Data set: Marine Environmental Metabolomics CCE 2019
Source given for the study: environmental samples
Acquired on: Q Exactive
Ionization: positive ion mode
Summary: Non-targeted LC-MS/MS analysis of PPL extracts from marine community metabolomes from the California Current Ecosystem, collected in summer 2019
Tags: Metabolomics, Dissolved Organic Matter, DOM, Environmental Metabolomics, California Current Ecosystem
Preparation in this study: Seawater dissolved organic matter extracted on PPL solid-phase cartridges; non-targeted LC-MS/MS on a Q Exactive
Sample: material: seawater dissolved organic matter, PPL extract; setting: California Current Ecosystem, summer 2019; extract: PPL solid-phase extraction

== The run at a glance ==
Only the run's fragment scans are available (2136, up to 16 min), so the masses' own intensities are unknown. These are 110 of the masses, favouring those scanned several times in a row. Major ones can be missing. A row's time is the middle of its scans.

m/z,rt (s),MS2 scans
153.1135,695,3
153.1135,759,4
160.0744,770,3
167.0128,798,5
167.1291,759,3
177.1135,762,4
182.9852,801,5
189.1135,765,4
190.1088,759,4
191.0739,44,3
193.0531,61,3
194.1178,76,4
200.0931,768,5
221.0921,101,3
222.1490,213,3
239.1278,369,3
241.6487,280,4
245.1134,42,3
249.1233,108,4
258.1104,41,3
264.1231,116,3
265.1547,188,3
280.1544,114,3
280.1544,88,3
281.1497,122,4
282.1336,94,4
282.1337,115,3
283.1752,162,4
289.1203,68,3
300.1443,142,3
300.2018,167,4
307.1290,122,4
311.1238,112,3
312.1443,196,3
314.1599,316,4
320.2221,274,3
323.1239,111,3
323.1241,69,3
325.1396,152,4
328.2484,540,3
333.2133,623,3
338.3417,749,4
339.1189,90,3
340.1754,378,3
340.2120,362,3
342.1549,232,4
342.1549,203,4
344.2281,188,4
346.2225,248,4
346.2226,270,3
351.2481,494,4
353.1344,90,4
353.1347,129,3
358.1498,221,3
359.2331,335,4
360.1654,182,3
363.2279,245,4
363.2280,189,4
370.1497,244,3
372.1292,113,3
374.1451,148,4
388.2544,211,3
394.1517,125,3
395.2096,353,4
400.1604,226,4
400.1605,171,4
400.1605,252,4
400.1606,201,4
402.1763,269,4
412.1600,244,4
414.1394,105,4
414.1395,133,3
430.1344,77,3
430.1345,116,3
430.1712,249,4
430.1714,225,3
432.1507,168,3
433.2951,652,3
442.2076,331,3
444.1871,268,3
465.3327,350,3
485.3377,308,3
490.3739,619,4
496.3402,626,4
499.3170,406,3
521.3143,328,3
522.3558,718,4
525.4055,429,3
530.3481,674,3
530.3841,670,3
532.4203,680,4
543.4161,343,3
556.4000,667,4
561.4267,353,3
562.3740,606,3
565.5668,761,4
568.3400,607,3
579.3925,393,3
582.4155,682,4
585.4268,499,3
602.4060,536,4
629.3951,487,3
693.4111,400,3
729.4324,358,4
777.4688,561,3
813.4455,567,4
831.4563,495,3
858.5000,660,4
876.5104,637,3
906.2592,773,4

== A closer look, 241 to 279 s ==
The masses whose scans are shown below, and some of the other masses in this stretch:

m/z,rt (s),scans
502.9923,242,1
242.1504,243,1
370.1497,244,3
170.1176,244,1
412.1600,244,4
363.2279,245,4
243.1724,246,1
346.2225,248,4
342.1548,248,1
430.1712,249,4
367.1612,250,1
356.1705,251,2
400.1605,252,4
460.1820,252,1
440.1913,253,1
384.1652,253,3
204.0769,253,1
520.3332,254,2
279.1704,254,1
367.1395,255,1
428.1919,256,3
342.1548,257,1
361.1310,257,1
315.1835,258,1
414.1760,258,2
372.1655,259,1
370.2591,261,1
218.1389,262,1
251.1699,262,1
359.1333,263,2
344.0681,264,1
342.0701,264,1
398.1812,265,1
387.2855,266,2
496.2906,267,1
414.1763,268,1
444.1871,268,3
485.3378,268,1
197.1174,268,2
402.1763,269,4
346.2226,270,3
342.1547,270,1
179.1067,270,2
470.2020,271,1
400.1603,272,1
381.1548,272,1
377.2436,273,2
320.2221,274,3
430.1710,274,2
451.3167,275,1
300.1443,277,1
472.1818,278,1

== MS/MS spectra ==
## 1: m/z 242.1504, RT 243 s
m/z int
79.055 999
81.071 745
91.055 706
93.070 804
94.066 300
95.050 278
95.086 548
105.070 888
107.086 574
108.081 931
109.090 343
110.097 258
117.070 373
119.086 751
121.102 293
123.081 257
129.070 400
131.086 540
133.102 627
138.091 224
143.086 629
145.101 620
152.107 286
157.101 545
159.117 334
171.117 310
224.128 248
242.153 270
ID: Small ions: 159.117 C12H15+, 152.107 C9H14NO+, 131.086 C10H11+, 123.081 C8H11O+, 121.102 C9H13+, 119.086 C9H11+, 117.070 C9H9+, 110.097 C7H12N+, 108.081 C7H10N+, 107.086 C8H11+, 105.070 C8H9+, 95.086 C7H11+, 95.050 C6H7O+, 94.066 C6H8N+, 93.070 C7H9+, 91.055 C7H7+, 81.071 C6H9+, 79.055 C6H7+.

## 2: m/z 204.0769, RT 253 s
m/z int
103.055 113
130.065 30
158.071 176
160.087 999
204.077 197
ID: The ion is C10H10N3O2+.
Annotated peaks:
  103.055 C8H7+ (C2H3N3O2 lost)
  158.071 C9H8N3+ (CH2O2 lost)
  160.087 C9H10N3+ (CO2 lost)
  204.077 C10H10N3O2+ (precursor)

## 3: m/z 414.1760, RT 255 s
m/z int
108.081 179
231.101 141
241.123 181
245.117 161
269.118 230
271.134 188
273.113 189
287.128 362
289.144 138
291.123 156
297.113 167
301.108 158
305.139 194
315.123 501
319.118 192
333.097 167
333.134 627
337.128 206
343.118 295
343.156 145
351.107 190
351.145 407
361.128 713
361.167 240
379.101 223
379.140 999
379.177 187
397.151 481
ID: Likely formula C19H24O9 ([M+NH4]+, ion C19H28NO9+).
Annotated peaks:
  241.123 C16H17O2+
  269.118 C17H17O3+
  271.134 C17H19O3+
  273.113 C16H17O4+
  287.128 C17H19O4+
  289.144 C17H21O4+ (C2H7NO5 lost)
  291.123 C16H19O5+ (C3H9NO4 lost)
  297.113 C18H17O4+
  301.108 C17H17O5+
  305.139 C17H21O5+ (C2H7NO4 lost)
  315.123 C18H19O5+
  319.118 C17H19O6+
  333.134 C18H21O6+
  343.118 C19H19O6+
  351.145 C18H23O7+ (CH5NO2 lost)
  361.128 C19H21O7+ (2 H2O + NH3 lost)
  379.140 C19H23O8+ (H2O + NH3 lost)
  397.151 C19H25O9+ (NH3 lost)

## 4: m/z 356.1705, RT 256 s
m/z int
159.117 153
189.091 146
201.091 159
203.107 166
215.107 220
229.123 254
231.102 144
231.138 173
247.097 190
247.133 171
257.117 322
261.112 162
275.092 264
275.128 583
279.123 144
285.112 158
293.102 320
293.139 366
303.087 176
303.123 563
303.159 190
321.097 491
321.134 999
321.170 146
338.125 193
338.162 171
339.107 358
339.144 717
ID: The ion is C17H26NO7+.
Annotated peaks:
  159.117 C12H15+ (C5H11NO7 lost)
  189.091 C12H13O2+ (C5H13NO5 lost)
  203.107 C13H15O2+ (C4H11NO5 lost)
  215.107 C14H15O2+
  229.123 C15H17O2+
  231.102 C14H15O3+
  247.097 C14H15O4+
  247.133 C15H19O3+ (C2H7NO4 lost)
  257.117 C16H17O3+
  261.112 C15H17O4+
  275.092 C15H15O5+
  275.128 C16H19O4+
  279.123 C15H19O5+ (C2H7NO2 lost)
  285.112 C17H17O4+
  293.102 C15H17O6+
  293.139 C16H21O5+ (CH5NO2 lost)
  303.123 C17H19O5+ (2 H2O + NH3 lost)
  321.134 C17H21O6+ (H2O + NH3 lost)
  338.162 C17H24NO6+ (H2O lost)
  339.144 C17H23O7+ (NH3 lost)

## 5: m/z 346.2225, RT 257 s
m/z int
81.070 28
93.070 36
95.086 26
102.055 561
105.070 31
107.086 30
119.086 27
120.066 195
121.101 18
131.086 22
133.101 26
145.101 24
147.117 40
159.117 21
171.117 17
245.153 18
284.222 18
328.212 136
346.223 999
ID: Likely formula C17H31NO6 ([M+H]+, ion C17H32NO6+).
Annotated peaks:
  81.070 C6H9+
  93.070 C7H9+
  95.086 C7H11+
  102.055 C4H8NO2+
  105.070 C8H9+
  107.086 C8H11+
  119.086 C9H11+
  120.066 C4H10NO3+
  147.117 C11H15+
  346.223 C17H32NO6+ (precursor)

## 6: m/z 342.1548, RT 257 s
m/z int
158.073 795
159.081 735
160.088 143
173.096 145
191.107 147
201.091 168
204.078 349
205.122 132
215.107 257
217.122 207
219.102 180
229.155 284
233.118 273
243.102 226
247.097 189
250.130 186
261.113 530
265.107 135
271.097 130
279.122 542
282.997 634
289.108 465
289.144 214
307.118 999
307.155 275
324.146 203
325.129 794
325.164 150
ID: The ion is C16H24NO7+.
Annotated peaks:
  158.073 C11H10O+•
  159.081 C11H11O+ (C5H13NO6 lost)
  160.088 C11H12O+•
  173.096 C12H13O+ (C4H11NO6 lost)
  191.107 C12H15O2+ (C4H9NO5 lost)
  201.091 C13H13O2+
  204.078 C12H12O3+•
  205.122 C13H17O2+ (C3H7NO5 lost)
  215.107 C14H15O2+
  217.122 C14H17O2+ (C2H7NO5 lost)
  219.102 C13H15O3+ (C3H9NO4 lost)
  233.118 C14H17O3+ (C2H7NO4 lost)
  243.102 C15H15O3+
  247.097 C14H15O4+
  250.130 C10H20NO6+ (C6H4O lost)
  261.113 C15H17O4+
  265.107 C14H17O5+ (C2H7NO2 lost)
  271.097 C16H15O4+
  289.108 C16H17O5+ (2 H2O + NH3 lost)
  307.118 C16H19O6+ (H2O + NH3 lost)
  324.146 C16H22NO6+ (H2O lost)
  325.129 C16H21O7+ (NH3 lost)

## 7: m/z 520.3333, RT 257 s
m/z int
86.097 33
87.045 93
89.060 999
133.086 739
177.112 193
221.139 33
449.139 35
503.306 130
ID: Tentative: undecaethylene glycol (C22H46O12, [M+NH4]+), OCCOCCOCCOCCOCCOCCOCCOCCOCCOCCOCCO, or a close isomer. Compound class: Organooxygen compounds.
Annotated peaks:
  87.045 C4H7O2+
  89.060 C4H9O2+
  177.112 C8H17O4+
  221.139 C10H21O5+

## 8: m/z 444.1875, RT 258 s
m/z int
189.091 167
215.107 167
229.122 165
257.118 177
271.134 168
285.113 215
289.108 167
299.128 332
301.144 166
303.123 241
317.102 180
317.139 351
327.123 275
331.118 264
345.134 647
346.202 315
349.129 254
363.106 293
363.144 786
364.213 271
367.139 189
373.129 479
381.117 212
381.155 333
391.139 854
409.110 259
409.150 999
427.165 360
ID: Likely formula C20H26O10 ([M+NH4]+, ion C20H30NO10+).
Annotated peaks:
  189.091 C12H13O2+
  215.107 C14H15O2+
  229.122 C15H17O2+
  271.134 C17H19O3+
  285.113 C17H17O4+
  299.128 C18H19O4+
  301.144 C18H21O4+
  303.123 C17H19O5+
  317.102 C17H17O6+
  317.139 C18H21O5+
  327.123 C19H19O5+
  331.118 C18H19O6+
  345.134 C19H21O6+
  349.129 C18H21O7+
  363.144 C19H23O7+
  367.139 C18H23O8+ (C2H7NO2 lost)
  373.129 C20H21O7+
  381.155 C19H25O8+ (CH5NO2 lost)
  391.139 C20H23O8+ (2 H2O + NH3 lost)
  409.150 C20H25O9+ (H2O + NH3 lost)

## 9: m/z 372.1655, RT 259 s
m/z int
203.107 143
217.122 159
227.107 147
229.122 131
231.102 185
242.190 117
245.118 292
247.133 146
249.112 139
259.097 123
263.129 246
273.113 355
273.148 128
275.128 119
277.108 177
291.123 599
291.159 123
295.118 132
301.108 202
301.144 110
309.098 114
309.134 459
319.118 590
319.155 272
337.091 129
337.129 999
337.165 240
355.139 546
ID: Likely formula C17H22O8 ([M+NH4]+, ion C17H26NO8+).
Annotated peaks:
  203.107 C13H15O2+ (C4H11NO6 lost)
  217.122 C14H17O2+ (C3H9NO6 lost)
  227.107 C15H15O2+
  229.122 C15H17O2+
  231.102 C14H15O3+
  245.118 C15H17O3+
  247.133 C15H19O3+ (C2H7NO5 lost)
  249.112 C14H17O4+ (C3H9NO4 lost)
  259.097 C15H15O4+
  263.129 C15H19O4+ (C2H7NO4 lost)
  273.113 C16H17O4+
  275.128 C16H19O4+
  277.108 C15H17O5+
  291.123 C16H19O5+
  295.118 C15H19O6+ (C2H7NO2 lost)
  301.108 C17H17O5+
  309.098 C15H17O7+
  309.134 C16H21O6+ (CH5NO2 lost)
  319.118 C17H19O6+ (2 H2O + NH3 lost)
  337.129 C17H21O7+ (H2O + NH3 lost)
  355.139 C17H23O8+ (NH3 lost)

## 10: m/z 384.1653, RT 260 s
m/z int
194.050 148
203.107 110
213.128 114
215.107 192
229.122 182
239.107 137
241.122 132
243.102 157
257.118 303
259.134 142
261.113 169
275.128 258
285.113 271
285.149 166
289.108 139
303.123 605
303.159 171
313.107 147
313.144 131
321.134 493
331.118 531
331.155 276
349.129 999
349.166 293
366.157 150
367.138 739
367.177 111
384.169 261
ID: Likely formula C18H22O8 ([M+NH4]+, ion C18H26NO8+).
Annotated peaks:
  203.107 C13H15O2+ (C5H11NO6 lost)
  213.128 C15H17O+ (C3H9NO7 lost)
  215.107 C14H15O2+ (C4H11NO6 lost)
  229.122 C15H17O2+ (C3H9NO6 lost)
  239.107 C16H15O2+
  241.122 C16H17O2+
  243.102 C15H15O3+
  257.118 C16H17O3+
  259.134 C16H19O3+ (C2H7NO5 lost)
  261.113 C15H17O4+ (C3H9NO4 lost)
  275.128 C16H19O4+ (C2H7NO4 lost)
  285.113 C17H17O4+
  289.108 C16H17O5+
  303.123 C17H19O5+
  313.107 C18H17O5+
  321.134 C17H21O6+ (CH5NO2 lost)
  331.118 C18H19O6+ (2 H2O + NH3 lost)
  349.129 C18H21O7+ (H2O + NH3 lost)
  366.157 C18H24NO7+ (H2O lost)
  384.169 C18H26NO8+ (precursor)

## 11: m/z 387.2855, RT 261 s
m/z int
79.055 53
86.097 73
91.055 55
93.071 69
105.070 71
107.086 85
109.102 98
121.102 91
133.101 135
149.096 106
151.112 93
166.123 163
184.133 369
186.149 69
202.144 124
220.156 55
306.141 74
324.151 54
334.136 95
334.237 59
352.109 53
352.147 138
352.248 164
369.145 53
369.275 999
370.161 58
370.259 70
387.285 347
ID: Likely formula C20H38N2O5 ([M+H]+, ion C20H39N2O5+).
Annotated peaks:
  79.055 C6H7+
  86.097 C5H12N+
  91.055 C7H7+
  93.071 C7H9+
  105.070 C8H9+
  107.086 C8H11+
  109.102 C8H13+
  121.102 C9H13+
  149.096 C10H13O+
  151.112 C10H15O+
  166.123 C10H16NO+
  184.133 C10H18NO2+
  186.149 C10H20NO2+
  202.144 C10H20NO3+ (C10H19NO2 lost)
  220.156 C10H22NO4+ (C10H17NO lost)
  369.275 C20H37N2O4+ (H2O lost)
  387.285 C20H39N2O5+ (precursor)

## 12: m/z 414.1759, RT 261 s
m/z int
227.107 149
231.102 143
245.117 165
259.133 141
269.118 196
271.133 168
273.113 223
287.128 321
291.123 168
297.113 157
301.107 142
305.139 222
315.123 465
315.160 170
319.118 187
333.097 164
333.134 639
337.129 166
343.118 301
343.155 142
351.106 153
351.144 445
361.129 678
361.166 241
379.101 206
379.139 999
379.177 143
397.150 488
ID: Likely formula C19H24O9 ([M+NH4]+, ion C19H28NO9+).
Annotated peaks:
  227.107 C15H15O2+
  231.102 C14H15O3+ (C5H13NO6 lost)
  245.117 C15H17O3+ (C4H11NO6 lost)
  259.133 C16H19O3+ (C3H9NO6 lost)
  269.118 C17H17O3+
  271.133 C17H19O3+
  273.113 C16H17O4+
  287.128 C17H19O4+
  291.123 C16H19O5+ (C3H9NO4 lost)
  297.113 C18H17O4+
  301.107 C17H17O5+
  305.139 C17H21O5+ (C2H7NO4 lost)
  315.123 C18H19O5+
  319.118 C17H19O6+
  333.134 C18H21O6+
  337.129 C17H21O7+ (C2H7NO2 lost)
  343.118 C19H19O6+
  351.144 C18H23O7+ (CH5NO2 lost)
  361.129 C19H21O7+ (2 H2O + NH3 lost)
  379.139 C19H23O8+ (H2O + NH3 lost)
  397.150 C19H25O9+ (NH3 lost)

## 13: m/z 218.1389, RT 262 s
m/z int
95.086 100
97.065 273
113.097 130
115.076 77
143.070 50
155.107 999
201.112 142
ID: The ion is C10H20NO4+.
Annotated peaks:
  95.086 C7H11+ (C3H9NO4 lost)
  97.065 C6H9O+ (C4H11NO3 lost)
  113.097 C7H13O+ (C3H7NO3 lost)
  115.076 C6H11O2+ (C4H9NO2 lost)
  143.070 C7H11O3+ (C3H9NO lost)
  155.107 C9H15O2+ (CH5NO2 lost)
  201.112 C10H17O4+ (NH3 lost)

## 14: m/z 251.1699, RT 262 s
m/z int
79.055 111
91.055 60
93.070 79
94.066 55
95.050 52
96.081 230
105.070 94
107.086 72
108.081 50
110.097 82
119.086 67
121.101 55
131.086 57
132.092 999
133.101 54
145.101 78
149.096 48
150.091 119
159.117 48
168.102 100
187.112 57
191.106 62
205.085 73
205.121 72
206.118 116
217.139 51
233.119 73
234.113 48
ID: No annotation.

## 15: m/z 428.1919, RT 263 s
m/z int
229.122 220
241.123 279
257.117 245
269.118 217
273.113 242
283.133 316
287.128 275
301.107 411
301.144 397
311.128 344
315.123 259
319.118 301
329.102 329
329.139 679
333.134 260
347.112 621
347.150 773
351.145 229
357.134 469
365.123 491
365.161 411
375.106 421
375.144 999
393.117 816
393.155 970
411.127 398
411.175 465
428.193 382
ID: Likely formula C20H26O9 ([M+NH4]+, ion C20H30NO9+).
Annotated peaks:
  229.122 C15H17O2+ (C5H13NO7 lost)
  269.118 C17H17O3+
  283.133 C18H19O3+
  287.128 C17H19O4+
  301.107 C17H17O5+
  301.144 C18H21O4+
  311.128 C19H19O4+
  315.123 C18H19O5+
  319.118 C17H19O6+
  329.139 C19H21O5+
  333.134 C18H21O6+
  347.150 C19H23O6+
  351.145 C18H23O7+ (C2H7NO2 lost)
  357.134 C20H21O6+
  365.161 C19H25O7+ (CH5NO2 lost)
  375.144 C20H23O7+ (2 H2O + NH3 lost)
  393.155 C20H25O8+ (H2O + NH3 lost)
  428.193 C20H30NO9+ (precursor)

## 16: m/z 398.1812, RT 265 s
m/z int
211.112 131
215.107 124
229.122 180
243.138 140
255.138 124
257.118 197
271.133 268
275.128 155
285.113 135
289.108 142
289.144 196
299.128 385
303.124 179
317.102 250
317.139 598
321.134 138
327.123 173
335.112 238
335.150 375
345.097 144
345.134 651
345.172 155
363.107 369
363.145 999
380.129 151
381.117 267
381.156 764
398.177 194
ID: Likely formula C19H24O8 ([M+NH4]+, ion C19H28NO8+).
Annotated peaks:
  211.112 C15H15O+
  215.107 C14H15O2+ (C5H13NO6 lost)
  229.122 C15H17O2+ (C4H11NO6 lost)
  255.138 C17H19O2+
  257.118 C16H17O3+
  271.133 C17H19O3+
  275.128 C16H19O4+ (C3H9NO4 lost)
  285.113 C17H17O4+
  289.108 C16H17O5+
  289.144 C17H21O4+ (C2H7NO4 lost)
  299.128 C18H19O4+
  303.124 C17H19O5+
  317.102 C17H17O6+
  317.139 C18H21O5+
  321.134 C17H21O6+ (C2H7NO2 lost)
  327.123 C19H19O5+
  335.150 C18H23O6+ (CH5NO2 lost)
  345.134 C19H21O6+ (2 H2O + NH3 lost)
  363.145 C19H23O7+ (H2O + NH3 lost)
  381.156 C19H25O8+ (NH3 lost)

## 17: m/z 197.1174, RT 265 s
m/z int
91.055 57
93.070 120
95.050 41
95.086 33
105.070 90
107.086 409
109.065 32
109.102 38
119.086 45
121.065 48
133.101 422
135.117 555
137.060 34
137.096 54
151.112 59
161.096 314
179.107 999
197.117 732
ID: Level 2: Loliolide | C11H16O3 | [M+H]+ | CC1(C)CC(O)CC2(C)OC(=O)C=C12. (Benzofurans).
Annotated peaks:
  91.055 C7H7+ (C4H10O3 lost)
  93.070 C7H9+ (C4H8O3 lost)
  95.050 C6H7O+ (C5H10O2 lost)
  95.086 C7H11+ (C4H6O3 lost)
  105.070 C8H9+ (C3H8O3 lost)
  107.086 C8H11+ (C3H6O3 lost)
  109.065 C7H9O+ (C4H8O2 lost)
  109.102 C8H13+ (C3H4O3 lost)
  119.086 C9H11+ (C2H6O3 lost)
  121.065 C8H9O+ (C3H8O2 lost)
  135.117 C10H15+ (CH2O3 lost)
  137.060 C8H9O2+ (C3H8O lost)
  137.096 C9H13O+ (C2H4O2 lost)
  151.112 C10H15O+ (CH2O2 lost)
  161.096 C11H13O+ (2 H2O lost)
  179.107 C11H15O2+ (H2O lost)
  197.117 C11H17O3+ (precursor)

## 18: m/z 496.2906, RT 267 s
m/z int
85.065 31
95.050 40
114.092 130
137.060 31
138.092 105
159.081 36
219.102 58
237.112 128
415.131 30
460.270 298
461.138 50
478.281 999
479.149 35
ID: Likely formula C26H41NO8 ([M+H]+, ion C26H42NO8+).
Annotated peaks:
  114.092 C6H12NO+
  138.092 C8H12NO+
  219.102 C13H15O3+
  460.270 C26H38NO6+ (2 H2O lost)
  478.281 C26H40NO7+ (H2O lost)

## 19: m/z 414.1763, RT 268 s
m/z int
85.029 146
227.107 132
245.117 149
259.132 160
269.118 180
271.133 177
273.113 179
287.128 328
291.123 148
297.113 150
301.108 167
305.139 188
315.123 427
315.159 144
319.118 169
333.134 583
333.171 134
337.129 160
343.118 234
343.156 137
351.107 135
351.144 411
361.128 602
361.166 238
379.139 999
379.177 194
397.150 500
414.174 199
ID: The ion is C19H28NO9+.
Annotated peaks:
  85.029 C4H5O2+
  227.107 C15H15O2+
  245.117 C15H17O3+ (C4H11NO6 lost)
  269.118 C17H17O3+
  271.133 C17H19O3+
  273.113 C16H17O4+
  287.128 C17H19O4+
  291.123 C16H19O5+ (C3H9NO4 lost)
  297.113 C18H17O4+
  301.108 C17H17O5+
  305.139 C17H21O5+ (C2H7NO4 lost)
  315.123 C18H19O5+
  319.118 C17H19O6+
  333.134 C18H21O6+
  337.129 C17H21O7+ (C2H7NO2 lost)
  351.144 C18H23O7+ (CH5NO2 lost)
  361.128 C19H21O7+ (2 H2O + NH3 lost)
  379.139 C19H23O8+ (H2O + NH3 lost)
  397.150 C19H25O9+ (NH3 lost)
  414.174 C19H28NO9+ (precursor)

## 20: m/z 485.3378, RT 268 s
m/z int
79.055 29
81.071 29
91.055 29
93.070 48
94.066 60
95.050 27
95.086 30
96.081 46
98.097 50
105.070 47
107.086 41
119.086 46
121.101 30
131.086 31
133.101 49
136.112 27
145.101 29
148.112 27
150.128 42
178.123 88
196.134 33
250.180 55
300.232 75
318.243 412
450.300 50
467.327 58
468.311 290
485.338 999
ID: The ion is C29H45N2O4+.
Annotated peaks:
  79.055 C6H7+
  81.071 C6H9+
  91.055 C7H7+
  93.070 C7H9+
  94.066 C6H8N+
  95.050 C6H7O+
  95.086 C7H11+
  96.081 C6H10N+
  98.097 C6H12N+
  105.070 C8H9+
  107.086 C8H11+
  119.086 C9H11+
  121.101 C9H13+
  131.086 C10H11+
  136.112 C9H14N+
  148.112 C10H14N+
  150.128 C10H16N+
  178.123 C11H16NO+
  196.134 C11H18NO2+
  250.180 C15H24NO2+
  300.232 C20H30NO+ (C9H15NO3 lost)
  318.243 C20H32NO2+ (C9H13NO2 lost)
  467.327 C29H43N2O3+ (H2O lost)
  468.311 C29H42NO4+ (NH3 lost)
  485.338 C29H45N2O4+ (precursor)

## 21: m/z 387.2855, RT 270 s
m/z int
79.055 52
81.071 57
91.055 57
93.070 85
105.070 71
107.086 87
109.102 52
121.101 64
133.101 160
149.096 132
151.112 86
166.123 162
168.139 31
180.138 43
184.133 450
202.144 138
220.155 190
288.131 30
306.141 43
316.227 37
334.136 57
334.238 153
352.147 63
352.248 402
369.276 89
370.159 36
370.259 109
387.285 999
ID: The ion is C20H39N2O5+.
Annotated peaks:
  79.055 C6H7+
  81.071 C6H9+
  91.055 C7H7+
  93.070 C7H9+
  105.070 C8H9+
  107.086 C8H11+
  109.102 C8H13+
  121.101 C9H13+
  149.096 C10H13O+
  151.112 C10H15O+
  166.123 C10H16NO+
  168.139 C10H18NO+
  180.138 C11H18NO+
  184.133 C10H18NO2+
  202.144 C10H20NO3+ (C10H19NO2 lost)
  220.155 C10H22NO4+ (C10H17NO lost)
  316.227 C20H30NO2+
  334.238 C20H32NO3+ (2 H2O + NH3 lost)
  352.248 C20H34NO4+ (H2O + NH3 lost)
  369.276 C20H37N2O4+ (H2O lost)
  387.285 C20H39N2O5+ (precursor)

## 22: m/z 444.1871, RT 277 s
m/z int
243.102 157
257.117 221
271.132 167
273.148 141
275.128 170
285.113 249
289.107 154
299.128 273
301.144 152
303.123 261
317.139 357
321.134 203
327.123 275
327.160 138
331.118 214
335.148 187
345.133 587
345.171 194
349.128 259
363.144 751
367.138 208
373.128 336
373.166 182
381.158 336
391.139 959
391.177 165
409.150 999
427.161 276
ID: Likely formula C20H26O10 ([M+NH4]+, ion C20H30NO10+).
Annotated peaks:
  243.102 C15H15O3+
  285.113 C17H17O4+
  299.128 C18H19O4+
  301.144 C18H21O4+
  303.123 C17H19O5+
  317.139 C18H21O5+
  321.134 C17H21O6+ (C3H9NO4 lost)
  327.123 C19H19O5+
  331.118 C18H19O6+
  345.133 C19H21O6+
  409.150 C20H25O9+ (H2O + NH3 lost)
  427.161 C20H27O10+ (NH3 lost)

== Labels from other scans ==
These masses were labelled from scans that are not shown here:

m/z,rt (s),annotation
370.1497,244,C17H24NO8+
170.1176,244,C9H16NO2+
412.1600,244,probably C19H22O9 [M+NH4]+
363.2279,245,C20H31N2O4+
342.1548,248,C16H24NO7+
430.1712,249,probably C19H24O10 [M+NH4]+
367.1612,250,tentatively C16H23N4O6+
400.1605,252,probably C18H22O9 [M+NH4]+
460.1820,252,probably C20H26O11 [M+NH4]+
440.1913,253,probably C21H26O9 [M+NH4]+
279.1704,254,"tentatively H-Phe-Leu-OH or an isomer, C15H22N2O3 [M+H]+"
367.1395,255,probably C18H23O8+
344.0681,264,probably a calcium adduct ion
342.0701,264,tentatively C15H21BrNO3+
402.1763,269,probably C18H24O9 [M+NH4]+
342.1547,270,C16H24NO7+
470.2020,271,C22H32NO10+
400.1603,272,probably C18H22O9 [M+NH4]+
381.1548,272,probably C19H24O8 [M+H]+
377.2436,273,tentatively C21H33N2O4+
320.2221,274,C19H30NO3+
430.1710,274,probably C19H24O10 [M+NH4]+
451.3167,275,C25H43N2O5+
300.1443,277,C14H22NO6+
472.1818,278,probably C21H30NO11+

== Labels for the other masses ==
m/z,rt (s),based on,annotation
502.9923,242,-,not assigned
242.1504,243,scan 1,not assigned
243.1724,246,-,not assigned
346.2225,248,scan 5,probably C17H31NO6 [M+H]+
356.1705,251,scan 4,C17H26NO7+
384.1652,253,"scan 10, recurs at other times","probably C18H22O8 [M+NH4]+ (perhaps background, or a peak's tail)"
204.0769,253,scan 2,C10H10N3O2+
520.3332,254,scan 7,"tentatively undecaethylene glycol or an isomer, C22H46O12 [M+NH4]+, usually a lab contaminant"
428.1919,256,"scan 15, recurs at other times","probably C20H26O9 [M+NH4]+ (perhaps background, or a peak's tail)"
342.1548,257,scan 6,C16H24NO7+
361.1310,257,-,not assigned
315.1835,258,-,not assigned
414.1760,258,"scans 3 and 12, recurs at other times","probably C19H24O9 [M+NH4]+ (perhaps background, or a peak's tail)"
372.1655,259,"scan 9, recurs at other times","probably C17H22O8 [M+NH4]+ (perhaps background, or a peak's tail)"
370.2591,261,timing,probably [M+H-NH3]+ of the molecule that gives 387.2855 (C20H38N2O5)
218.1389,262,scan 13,C10H20NO4+
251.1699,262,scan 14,not assigned
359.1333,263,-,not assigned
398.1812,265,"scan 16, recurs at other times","probably C19H24O8 [M+NH4]+ (perhaps background, or a peak's tail)"
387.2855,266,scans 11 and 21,probably C20H38N2O5 [M+H]+
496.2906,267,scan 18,probably C26H41NO8 [M+H]+
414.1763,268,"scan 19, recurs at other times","C19H28NO9+ (perhaps background, or a peak's tail)"
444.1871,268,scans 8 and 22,probably C20H26O10 [M+NH4]+
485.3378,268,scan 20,C29H45N2O4+
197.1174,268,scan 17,"putatively Loliolide, C11H16O3 [M+H]+"
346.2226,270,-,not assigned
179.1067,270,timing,probably [M+H-H2O]+ of the molecule that gives 197.1174 (putatively Loliolide)

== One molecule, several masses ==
- At 266 s, 2 masses probably come from one molecule, C20H38N2O5: 387.2855 [M+H]+ and 370.2591 [M+H-NH3]+.
- At 268 s, 2 masses probably come from one molecule, putatively Loliolide (C11H16O3): 197.1174 [M+H]+ and 179.1067 [M+H-H2O]+.